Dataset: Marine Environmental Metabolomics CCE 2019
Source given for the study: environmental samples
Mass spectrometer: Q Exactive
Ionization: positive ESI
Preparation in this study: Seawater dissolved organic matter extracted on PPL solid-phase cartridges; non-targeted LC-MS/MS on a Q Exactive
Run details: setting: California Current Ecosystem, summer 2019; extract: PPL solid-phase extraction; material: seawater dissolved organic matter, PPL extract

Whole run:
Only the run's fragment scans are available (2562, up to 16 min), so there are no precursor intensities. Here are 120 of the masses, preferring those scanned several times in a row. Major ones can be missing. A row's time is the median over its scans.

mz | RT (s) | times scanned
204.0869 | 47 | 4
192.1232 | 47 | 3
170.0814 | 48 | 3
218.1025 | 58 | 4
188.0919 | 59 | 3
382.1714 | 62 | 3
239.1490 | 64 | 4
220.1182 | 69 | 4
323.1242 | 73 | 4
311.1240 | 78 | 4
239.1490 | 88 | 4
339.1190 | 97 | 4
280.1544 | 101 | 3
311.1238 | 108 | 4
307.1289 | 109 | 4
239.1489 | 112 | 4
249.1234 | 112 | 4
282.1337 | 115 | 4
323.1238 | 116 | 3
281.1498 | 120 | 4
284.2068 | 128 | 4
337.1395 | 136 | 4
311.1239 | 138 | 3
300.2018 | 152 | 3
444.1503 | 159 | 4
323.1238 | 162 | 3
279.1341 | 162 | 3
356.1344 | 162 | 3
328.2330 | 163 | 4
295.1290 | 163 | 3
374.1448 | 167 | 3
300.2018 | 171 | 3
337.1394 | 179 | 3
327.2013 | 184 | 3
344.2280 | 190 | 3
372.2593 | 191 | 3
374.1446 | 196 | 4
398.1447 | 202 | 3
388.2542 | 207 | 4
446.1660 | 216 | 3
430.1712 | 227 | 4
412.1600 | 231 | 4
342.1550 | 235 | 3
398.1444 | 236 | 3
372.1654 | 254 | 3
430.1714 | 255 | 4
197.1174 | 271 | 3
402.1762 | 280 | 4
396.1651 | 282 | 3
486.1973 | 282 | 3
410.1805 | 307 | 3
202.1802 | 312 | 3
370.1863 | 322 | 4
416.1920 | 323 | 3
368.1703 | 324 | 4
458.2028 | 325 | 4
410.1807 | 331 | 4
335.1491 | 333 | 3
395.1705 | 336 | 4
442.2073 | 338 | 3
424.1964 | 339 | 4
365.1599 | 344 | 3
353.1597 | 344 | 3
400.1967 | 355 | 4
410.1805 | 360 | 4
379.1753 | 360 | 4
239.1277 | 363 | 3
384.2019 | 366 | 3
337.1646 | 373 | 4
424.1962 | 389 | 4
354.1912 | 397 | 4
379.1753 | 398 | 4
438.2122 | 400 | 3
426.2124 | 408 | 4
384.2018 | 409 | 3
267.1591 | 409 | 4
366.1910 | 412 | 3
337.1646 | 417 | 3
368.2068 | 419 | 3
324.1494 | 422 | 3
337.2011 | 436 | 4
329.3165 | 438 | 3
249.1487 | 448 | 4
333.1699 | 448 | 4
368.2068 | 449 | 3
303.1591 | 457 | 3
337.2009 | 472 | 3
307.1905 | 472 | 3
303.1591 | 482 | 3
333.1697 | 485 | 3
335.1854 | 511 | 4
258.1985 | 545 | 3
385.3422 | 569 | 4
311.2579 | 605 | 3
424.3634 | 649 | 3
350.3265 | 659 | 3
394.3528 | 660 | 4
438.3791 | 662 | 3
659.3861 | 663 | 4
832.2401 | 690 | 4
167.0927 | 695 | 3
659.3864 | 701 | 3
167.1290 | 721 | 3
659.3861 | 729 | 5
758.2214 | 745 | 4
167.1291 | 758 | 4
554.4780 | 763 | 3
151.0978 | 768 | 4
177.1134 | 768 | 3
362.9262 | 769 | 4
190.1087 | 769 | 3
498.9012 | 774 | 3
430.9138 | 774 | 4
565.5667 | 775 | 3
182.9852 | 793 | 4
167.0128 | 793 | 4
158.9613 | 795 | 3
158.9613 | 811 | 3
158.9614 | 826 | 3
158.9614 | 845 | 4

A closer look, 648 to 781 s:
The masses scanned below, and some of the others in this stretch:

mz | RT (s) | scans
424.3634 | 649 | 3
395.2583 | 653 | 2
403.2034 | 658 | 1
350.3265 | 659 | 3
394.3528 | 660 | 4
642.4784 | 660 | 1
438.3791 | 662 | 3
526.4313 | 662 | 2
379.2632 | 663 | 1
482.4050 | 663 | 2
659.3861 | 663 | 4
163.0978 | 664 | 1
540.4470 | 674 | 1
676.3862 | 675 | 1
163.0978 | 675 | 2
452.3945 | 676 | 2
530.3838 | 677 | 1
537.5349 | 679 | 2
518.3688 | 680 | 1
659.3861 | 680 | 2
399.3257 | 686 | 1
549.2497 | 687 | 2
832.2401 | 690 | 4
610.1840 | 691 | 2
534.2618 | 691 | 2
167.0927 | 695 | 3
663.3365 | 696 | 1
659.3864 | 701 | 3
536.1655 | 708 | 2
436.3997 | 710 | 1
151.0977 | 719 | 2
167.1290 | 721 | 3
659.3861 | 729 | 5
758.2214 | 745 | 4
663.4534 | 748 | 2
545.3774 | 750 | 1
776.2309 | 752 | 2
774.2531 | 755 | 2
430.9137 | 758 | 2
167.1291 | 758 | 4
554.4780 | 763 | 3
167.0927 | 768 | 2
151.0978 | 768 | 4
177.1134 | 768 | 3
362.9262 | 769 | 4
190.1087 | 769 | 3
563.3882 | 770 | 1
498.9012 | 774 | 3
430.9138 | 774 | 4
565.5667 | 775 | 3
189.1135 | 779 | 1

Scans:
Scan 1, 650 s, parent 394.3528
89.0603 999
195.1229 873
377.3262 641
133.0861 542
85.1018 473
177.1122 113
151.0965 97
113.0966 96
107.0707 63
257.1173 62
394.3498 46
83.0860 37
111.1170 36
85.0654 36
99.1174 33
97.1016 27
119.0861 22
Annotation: Likely formula C21H44O5 ([M+NH4]+, ion C21H48NO5+). (p = 0.98).
Fragment ions: 85.1018 = C6H13+ | 107.0707 = C4H11O3+ | 113.0966 = C7H13O+ | 151.0965 = C6H15O4+ | 195.1229 = C8H19O5+ loss of C13H29N | 377.3262 = C21H45O5+ loss of NH3 | 394.3498 = precursor
Possible structures for C21H44O5 [M+NH4]+ (probability): 2-[2-[2-(2-tridecoxyethoxy)ethoxy]ethoxy]ethanol, CCCCCCCCCCCCCOCCOCCOCCOCCO (0.39) | 2-[2-[2-[2-(11-methyldodecoxy)ethoxy]ethoxy]ethoxy]ethanol, CC(C)CCCCCCCCCCOCCOCCOCCOCCO (0.11) | CCCCCCCCCC(C)CCOCCOCCOCCOCCO (in silico) (0.03) | none of these (0.47)

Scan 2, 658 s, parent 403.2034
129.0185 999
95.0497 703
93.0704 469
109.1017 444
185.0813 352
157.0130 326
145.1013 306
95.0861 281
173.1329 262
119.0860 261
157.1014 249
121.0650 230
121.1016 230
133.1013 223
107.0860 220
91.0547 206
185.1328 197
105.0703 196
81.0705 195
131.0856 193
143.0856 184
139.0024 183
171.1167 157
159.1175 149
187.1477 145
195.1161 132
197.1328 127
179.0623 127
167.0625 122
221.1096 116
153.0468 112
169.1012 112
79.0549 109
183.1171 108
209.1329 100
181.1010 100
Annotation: Candidate ion formulas, none certain: C23H32O4P+ 0.80. Top candidate: [M+H]+ of C23H31O4P. Under C23H32O4P+: peaks explained: 209.1329 C16H17+, 197.1328 C15H17+, 195.1161 C8H20O3P+, 185.1328 C14H17+, 183.1171 C14H15+, 181.1010 C14H13+, 173.1329 C13H17+, 171.1167 C13H15+, 169.1012 C13H13+, 159.1175 C12H15+, 157.1014 C12H13+, 143.0856 C11H11+, 131.0856 C10H11+, 121.0650 C8H9O+, 119.0860 C9H11+, 109.1017 C8H13+, 107.0860 C8H11+, 105.0703 C8H9+, 95.0861 C7H11+, 95.0497 C6H7O+, 93.0704 C7H9+, 91.0547 C7H7+, 81.0705 C6H9+, 79.0549 C6H7+.

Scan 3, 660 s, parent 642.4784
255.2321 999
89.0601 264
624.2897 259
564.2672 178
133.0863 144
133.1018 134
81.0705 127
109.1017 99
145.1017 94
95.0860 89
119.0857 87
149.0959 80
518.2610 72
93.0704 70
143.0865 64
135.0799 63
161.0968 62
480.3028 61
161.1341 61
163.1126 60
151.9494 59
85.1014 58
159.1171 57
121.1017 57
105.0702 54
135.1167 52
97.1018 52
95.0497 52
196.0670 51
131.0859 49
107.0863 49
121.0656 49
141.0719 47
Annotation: Best ion formula, uncertain: C32H68NO11+. This spectrum alone may not be enough to confirm it. (p = 0.53).
Fragment ions: 81.0705 = C6H9+ | 85.1014 = C6H13+ | 89.0601 = C4H9O2+ | 93.0704 = C7H9+ | 95.0497 = C6H7O+ | 95.0860 = C7H11+ | 97.1018 = C7H13+ | 105.0702 = C8H9+ | 107.0863 = C8H11+ | 109.1017 = C8H13+ | 119.0857 = C9H11+ | 121.0656 = C8H9O+ | 131.0859 = C10H11+ | 135.1167 = C10H15+ | 143.0865 = C11H11+ | 149.0959 = C10H13O+ | 159.1171 = C12H15+ | 161.0968 = C11H13O+ | 163.1126 = C11H15O+ | 255.2321 = C16H31O2+

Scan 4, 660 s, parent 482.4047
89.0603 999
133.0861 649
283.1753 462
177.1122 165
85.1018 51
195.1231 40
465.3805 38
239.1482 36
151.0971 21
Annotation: Likely formula C25H52O7 ([M+NH4]+, ion C25H56NO7+). (p = 0.89). Class: Organooxygen compounds.
Fragment ions: 85.1018 = C6H13+ | 283.1753 = C12H27O7+ loss of C13H29N
Possible structures for C25H52O7 [M+NH4]+ (probability): CCCCCCCCCCCCCOCCOCCOCCOCCOCCOCCO (0.27) | CCCCCCCCCCCC(C)OCCOCCOCCOCCOCCOCCO (in silico) (0.08) | none of these (0.65)

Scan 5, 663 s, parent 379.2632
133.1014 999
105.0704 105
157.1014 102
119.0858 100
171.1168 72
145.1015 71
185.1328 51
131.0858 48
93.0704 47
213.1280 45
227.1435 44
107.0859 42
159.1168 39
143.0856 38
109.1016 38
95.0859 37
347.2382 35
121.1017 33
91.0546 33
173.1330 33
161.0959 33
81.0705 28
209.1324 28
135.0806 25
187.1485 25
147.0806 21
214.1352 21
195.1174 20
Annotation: Best ion formula, uncertain: C26H35O2+. (p = 0.82).
Fragment ions: 93.0704 = C7H9+ | 105.0704 = C8H9+ | 107.0859 = C8H11+ | 119.0858 = C9H11+ | 131.0858 = C10H11+ | 157.1014 = C12H13+ | 171.1168 = C13H15+ | 185.1328 = C14H17+ loss of C12H18O2 | 213.1280 = C15H17O+ loss of C11H18O | 227.1435 = C16H19O+ loss of C10H16O

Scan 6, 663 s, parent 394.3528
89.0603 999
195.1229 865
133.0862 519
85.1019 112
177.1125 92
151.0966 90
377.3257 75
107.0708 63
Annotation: Likely formula C21H44O5 ([M+NH4]+, ion C21H48NO5+). (p = 0.98).
Fragment ions: 85.1019 = C6H13+ | 107.0708 = C4H11O3+ | 151.0966 = C6H15O4+ | 195.1229 = C8H19O5+ loss of C13H29N
Possible structures for C21H44O5 [M+NH4]+ (probability): 2-[2-[2-(2-tridecoxyethoxy)ethoxy]ethoxy]ethanol, CCCCCCCCCCCCCOCCOCCOCCOCCO (0.13) | 2-[2-[2-(2-tridecan-7-yloxyethoxy)ethoxy]ethoxy]ethanol, CCCCCCC(CCCCCC)OCCOCCOCCOCCO (0.06) | CCCCCCCCCCCC(C)OCCOCCOCCOCCO (in silico) (0.04) | none of these (0.77)

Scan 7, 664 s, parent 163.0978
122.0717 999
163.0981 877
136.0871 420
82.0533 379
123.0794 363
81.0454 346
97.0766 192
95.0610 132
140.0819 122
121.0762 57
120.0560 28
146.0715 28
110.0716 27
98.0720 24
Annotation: The ion is C8H11N4+. (p = 1.00).
Fragment ions: 81.0454 = C4H5N2+ loss of C4H6N2 | 95.0610 = C5H7N2+ loss of C3H4N2 | 97.0766 = C5H9N2+ loss of C3H2N2 | 121.0762 = C7H9N2+ loss of CH2N2 | 122.0717 = C6H8N3+ loss of C2H3N | 123.0794 = C6H9N3+• | 136.0871 = C7H10N3+ loss of HCN | 163.0981 = precursor

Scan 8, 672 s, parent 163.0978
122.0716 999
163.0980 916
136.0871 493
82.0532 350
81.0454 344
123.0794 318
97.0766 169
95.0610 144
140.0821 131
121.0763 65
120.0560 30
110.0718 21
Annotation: The ion is C8H11N4+. (p = 1.00).
Fragment ions: 81.0454 = C4H5N2+ loss of C4H6N2 | 95.0610 = C5H7N2+ loss of C3H4N2 | 97.0766 = C5H9N2+ loss of C3H2N2 | 121.0763 = C7H9N2+ loss of CH2N2 | 122.0716 = C6H8N3+ loss of C2H3N | 123.0794 = C6H9N3+• | 136.0871 = C7H10N3+ loss of HCN | 163.0980 = precursor

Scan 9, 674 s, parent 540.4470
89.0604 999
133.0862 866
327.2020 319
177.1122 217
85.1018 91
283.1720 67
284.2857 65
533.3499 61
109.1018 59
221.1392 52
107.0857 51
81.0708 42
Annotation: [M+NH4]+ of C28H58O8; a weak lead is CCCCCCCCCCCCCCOCCOCCOCCOCCOCCOCCOCCO or something close to it. (p = 0.59). Class: Organooxygen compounds.
Fragment ions: 81.0708 = C6H9+ | 85.1018 = C6H13+ | 107.0857 = C8H11+ | 109.1018 = C8H13+ | 327.2020 = C14H31O8+

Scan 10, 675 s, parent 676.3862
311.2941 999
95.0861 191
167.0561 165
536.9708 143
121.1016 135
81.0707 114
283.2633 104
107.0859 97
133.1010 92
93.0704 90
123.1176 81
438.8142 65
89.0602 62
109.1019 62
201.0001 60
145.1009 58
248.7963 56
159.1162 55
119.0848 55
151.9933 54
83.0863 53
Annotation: By mass alone: 123.1176 C9H15+, 109.1019 C8H13+, 107.0859 C8H11+, 95.0861 C7H11+, 93.0704 C7H9+, 89.0602 C4H9O2+, 83.0863 C6H11+, 81.0707 C6H9+.

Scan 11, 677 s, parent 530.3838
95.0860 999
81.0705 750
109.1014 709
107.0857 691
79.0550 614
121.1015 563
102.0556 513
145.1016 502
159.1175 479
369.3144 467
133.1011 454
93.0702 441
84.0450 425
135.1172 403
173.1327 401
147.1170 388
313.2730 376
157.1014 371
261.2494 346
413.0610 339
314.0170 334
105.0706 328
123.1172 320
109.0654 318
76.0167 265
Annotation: Likely formula C32H51NO5 ([M+H]+, ion C32H52NO5+). (p = 0.71).
Fragment ions: 79.0550 = C6H7+ | 81.0705 = C6H9+ | 84.0450 = C4H6NO+ | 93.0702 = C7H9+ | 95.0860 = C7H11+ | 102.0556 = C4H8NO2+ | 105.0706 = C8H9+ | 107.0857 = C8H11+ | 109.0654 = C7H9O+ | 109.1014 = C8H13+ | 123.1172 = C9H15+ | 135.1172 = C10H15+ | 147.1170 = C11H15+ | 157.1014 = C12H13+ | 159.1175 = C12H15+ | 173.1327 = C13H17+

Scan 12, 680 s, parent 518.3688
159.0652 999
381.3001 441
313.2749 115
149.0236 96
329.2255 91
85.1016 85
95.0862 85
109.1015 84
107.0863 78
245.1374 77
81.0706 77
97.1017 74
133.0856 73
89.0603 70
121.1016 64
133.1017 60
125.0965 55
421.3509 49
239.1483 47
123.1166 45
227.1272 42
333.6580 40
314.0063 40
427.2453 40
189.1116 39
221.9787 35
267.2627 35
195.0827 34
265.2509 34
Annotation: [M+NH4]+ of C27H48O8; a weak lead is 2,3-diacetyloxypropyl 12-acetyloxyoctadecanoate, CCCCCCC(CCCCCCCCCCC(=O)OCC(COC(C)=O)OC(C)=O)OC(C)=O or something close to it. (p = 0.52).
Fragment ions: 81.0706 = C6H9+ | 85.1016 = C6H13+ | 95.0862 = C7H11+ | 97.1017 = C7H13+ | 107.0863 = C8H11+ | 109.1015 = C8H13+ | 123.1166 = C9H15+ | 125.0965 = C8H13O+ | 149.0236 = C8H5O3+ | 159.0652 = C7H11O4+ | 313.2749 = C19H37O3+ | 381.3001 = C23H41O4+ loss of C4H11NO4
Possible structures for C27H48O8 [M+NH4]+ (probability): 2,3-diacetyloxypropyl 12-acetyloxyoctadecanoate, CCCCCCC(CCCCCCCCCCC(=O)OCC(COC(C)=O)OC(C)=O)OC(C)=O (0.23) | 2,3-diacetyloxypropyl 9-acetyloxyoctadecanoate, CCCCCCCCCC(CCCCCCCC(=O)OCC(COC(C)=O)OC(C)=O)OC(C)=O (0.08) | 2,3-diacetyloxypropyl 10-acetyloxyoctadecanoate, CCCCCCCCC(CCCCCCCCC(=O)OCC(COC(C)=O)OC(C)=O)OC(C)=O (0.08) | 1,3-diacetyloxypropan-2-yl 10-acetyloxyoctadecanoate, CCCCCCCCC(CCCCCCCCC(=O)OC(COC(C)=O)COC(C)=O)OC(C)=O (0.06) | 1,3-diacetyloxypropan-2-yl 9-acetyloxyoctadecanoate, CCCCCCCCCC(CCCCCCCC(=O)OC(COC(C)=O)COC(C)=O)OC(C)=O (0.05) | none of these (0.50)

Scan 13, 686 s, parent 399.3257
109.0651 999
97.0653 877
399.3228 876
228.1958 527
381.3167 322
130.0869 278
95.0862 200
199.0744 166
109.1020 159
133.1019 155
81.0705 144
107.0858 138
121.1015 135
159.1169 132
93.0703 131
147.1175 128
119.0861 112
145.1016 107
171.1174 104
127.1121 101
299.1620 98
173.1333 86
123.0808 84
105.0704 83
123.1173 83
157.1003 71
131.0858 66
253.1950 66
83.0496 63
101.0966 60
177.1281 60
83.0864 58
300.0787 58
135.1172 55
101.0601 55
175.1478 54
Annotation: Mass differences fit H2O to 381.3167. By mass alone: 173.1333 C13H17+, 171.1174 C13H15+, 159.1169 C12H15+, 147.1175 C11H15+, 135.1172 C10H15+, 131.0858 C10H11+, 130.0869 C6H12NO2+, 127.1121 C8H15O+, 123.1173 C9H15+, 123.0808 C8H11O+, 119.0861 C9H11+, 109.1020 C8H13+, 109.0651 C7H9O+, 107.0858 C8H11+, 105.0704 C8H9+, 101.0966 C6H13O+, 101.0601 C5H9O2+, 97.0653 C6H9O+, 95.0862 C7H11+, 93.0703 C7H9+, 83.0864 C6H11+, 83.0496 C5H7O+, 81.0705 C6H9+.

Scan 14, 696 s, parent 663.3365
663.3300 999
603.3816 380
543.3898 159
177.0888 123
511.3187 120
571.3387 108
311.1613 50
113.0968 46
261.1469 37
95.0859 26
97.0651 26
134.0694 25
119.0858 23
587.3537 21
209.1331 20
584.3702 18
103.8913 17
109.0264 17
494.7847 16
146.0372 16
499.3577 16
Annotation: By mass alone: 119.0858 C9H11+, 113.0968 C7H13O+, 97.0651 C6H9O+, 95.0859 C7H11+.

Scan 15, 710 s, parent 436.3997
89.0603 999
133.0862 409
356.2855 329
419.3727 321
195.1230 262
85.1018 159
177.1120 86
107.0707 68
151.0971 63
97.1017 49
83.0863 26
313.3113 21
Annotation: Likely 2-[2-[2-(2-hexadecoxyethoxy)ethoxy]ethoxy]ethanol, CCCCCCCCCCCCCCCCOCCOCCOCCOCCO or a close isomer (C24H50O5, [M+NH4]+). (p = 0.72). Class: Organooxygen compounds.
Fragment ions: 85.1018 = C6H13+ | 97.1017 = C7H13+ | 107.0707 = C4H11O3+ | 151.0971 = C6H15O4+ | 195.1230 = C8H19O5+

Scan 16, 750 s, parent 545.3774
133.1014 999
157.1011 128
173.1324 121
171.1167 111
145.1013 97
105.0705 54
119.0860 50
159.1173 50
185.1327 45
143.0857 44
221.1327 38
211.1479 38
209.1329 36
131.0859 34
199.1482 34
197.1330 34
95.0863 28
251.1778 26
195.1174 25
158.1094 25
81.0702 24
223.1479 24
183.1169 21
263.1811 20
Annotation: Best ion formula, uncertain: C40H49O+. (p = 0.81).
Fragment ions: 105.0705 = C8H9+ | 119.0860 = C9H11+ | 143.0857 = C11H11+ | 157.1011 = C12H13+ | 159.1173 = C12H15+ | 171.1167 = C13H15+ | 173.1324 = C13H17+ | 185.1327 = C14H17+

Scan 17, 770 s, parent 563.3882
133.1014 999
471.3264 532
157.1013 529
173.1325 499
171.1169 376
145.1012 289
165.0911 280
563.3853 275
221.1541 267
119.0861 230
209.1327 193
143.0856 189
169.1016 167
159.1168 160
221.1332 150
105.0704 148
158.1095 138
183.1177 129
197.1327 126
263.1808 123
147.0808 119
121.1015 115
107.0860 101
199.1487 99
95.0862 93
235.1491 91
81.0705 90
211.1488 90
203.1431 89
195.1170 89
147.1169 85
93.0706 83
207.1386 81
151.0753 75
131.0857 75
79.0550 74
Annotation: Likely formula C40H50O2 ([M+H]+, ion C40H51O2+). (p = 0.80). Class: Prenol lipids.
Fragment ions: 79.0550 = C6H7+ | 81.0705 = C6H9+ | 93.0706 = C7H9+ | 95.0862 = C7H11+ | 105.0704 = C8H9+ | 107.0860 = C8H11+ | 119.0861 = C9H11+ | 131.0857 = C10H11+ | 143.0856 = C11H11+ | 147.0808 = C10H11O+ | 147.1169 = C11H15+ | 151.0753 = C9H11O2+ | 157.1013 = C12H13+ | 158.1095 = C12H14+• | 159.1168 = C12H15+ | 165.0911 = C10H13O2+ | 169.1016 = C13H13+ | 171.1169 = C13H15+ | 173.1325 = C13H17+ | 183.1177 = C14H15+ | 195.1170 = C15H15+ | 197.1327 = C15H17+ | 199.1487 = C15H19+ | 203.1431 = C14H19O+ | 207.1386 = C13H19O2+ | 209.1327 = C16H17+ | 211.1488 = C16H19+ | 221.1332 = C17H17+ | 221.1541 = C14H21O2+ | 235.1491 = C18H19+ | 263.1808 = C20H23+ | 471.3264 = C33H43O2+ loss of C7H8 | 563.3853 = precursor

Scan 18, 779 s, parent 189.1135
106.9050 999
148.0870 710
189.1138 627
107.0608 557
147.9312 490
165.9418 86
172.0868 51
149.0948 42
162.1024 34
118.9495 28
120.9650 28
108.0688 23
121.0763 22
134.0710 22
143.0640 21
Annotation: The ion is C10H13N4+.

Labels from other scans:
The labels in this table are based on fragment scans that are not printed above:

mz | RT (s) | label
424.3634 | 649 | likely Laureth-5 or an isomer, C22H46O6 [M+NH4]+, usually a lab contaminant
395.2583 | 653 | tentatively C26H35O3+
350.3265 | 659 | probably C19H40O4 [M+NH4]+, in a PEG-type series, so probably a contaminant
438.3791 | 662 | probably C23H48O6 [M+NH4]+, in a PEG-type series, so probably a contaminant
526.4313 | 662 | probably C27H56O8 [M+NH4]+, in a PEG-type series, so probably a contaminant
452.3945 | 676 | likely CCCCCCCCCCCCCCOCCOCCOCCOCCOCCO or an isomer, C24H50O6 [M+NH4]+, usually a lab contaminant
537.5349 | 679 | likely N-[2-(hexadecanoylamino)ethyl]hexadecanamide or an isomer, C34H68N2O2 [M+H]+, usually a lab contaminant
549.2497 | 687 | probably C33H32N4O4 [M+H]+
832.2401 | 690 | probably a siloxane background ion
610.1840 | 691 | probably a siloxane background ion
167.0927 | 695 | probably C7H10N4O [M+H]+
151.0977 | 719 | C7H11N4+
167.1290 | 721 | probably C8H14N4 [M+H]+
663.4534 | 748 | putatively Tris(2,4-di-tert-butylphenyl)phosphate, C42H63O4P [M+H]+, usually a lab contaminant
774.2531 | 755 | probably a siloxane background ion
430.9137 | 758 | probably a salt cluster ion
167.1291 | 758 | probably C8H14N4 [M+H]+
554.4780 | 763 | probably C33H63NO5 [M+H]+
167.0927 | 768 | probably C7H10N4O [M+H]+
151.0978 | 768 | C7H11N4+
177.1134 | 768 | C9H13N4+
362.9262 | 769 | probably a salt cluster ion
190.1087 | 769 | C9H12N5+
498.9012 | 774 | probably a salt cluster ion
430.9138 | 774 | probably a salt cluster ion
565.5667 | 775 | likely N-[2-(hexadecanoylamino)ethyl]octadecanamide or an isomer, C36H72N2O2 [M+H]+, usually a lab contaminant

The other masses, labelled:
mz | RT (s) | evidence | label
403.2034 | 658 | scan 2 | unknown
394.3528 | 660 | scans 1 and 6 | probably C21H44O5 [M+NH4]+, in a PEG-type series, so probably a contaminant
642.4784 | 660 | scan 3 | tentatively C32H68NO11+
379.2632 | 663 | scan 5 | tentatively C26H35O2+
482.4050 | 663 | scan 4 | probably C25H52O7 [M+NH4]+, in a PEG-type series, so probably a contaminant
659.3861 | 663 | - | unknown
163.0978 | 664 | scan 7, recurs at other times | C8H11N4+ (perhaps background, or a peak's tail)
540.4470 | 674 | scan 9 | tentatively CCCCCCCCCCCCCCOCCOCCOCCOCCOCCOCCOCCO or an isomer, C28H58O8 [M+NH4]+, usually a lab contaminant
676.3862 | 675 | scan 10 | unknown
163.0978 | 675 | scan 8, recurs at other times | C8H11N4+ (perhaps background, or a peak's tail)
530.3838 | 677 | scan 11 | probably C32H51NO5 [M+H]+
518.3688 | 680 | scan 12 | tentatively 2,3-diacetyloxypropyl 12-acetyloxyoctadecanoate or an isomer, C27H48O8 [M+NH4]+
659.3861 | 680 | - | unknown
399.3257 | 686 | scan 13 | unknown
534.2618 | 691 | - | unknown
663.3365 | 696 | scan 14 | unknown
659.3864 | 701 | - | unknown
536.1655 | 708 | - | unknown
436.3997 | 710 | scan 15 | likely 2-[2-[2-(2-hexadecoxyethoxy)ethoxy]ethoxy]ethanol or an isomer, C24H50O5 [M+NH4]+, usually a lab contaminant
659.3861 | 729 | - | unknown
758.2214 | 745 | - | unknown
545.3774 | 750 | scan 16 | tentatively C40H49O+
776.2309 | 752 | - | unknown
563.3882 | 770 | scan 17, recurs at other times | probably C40H50O2 [M+H]+ (perhaps background, or a peak's tail)
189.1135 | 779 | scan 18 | probably C10H13N4+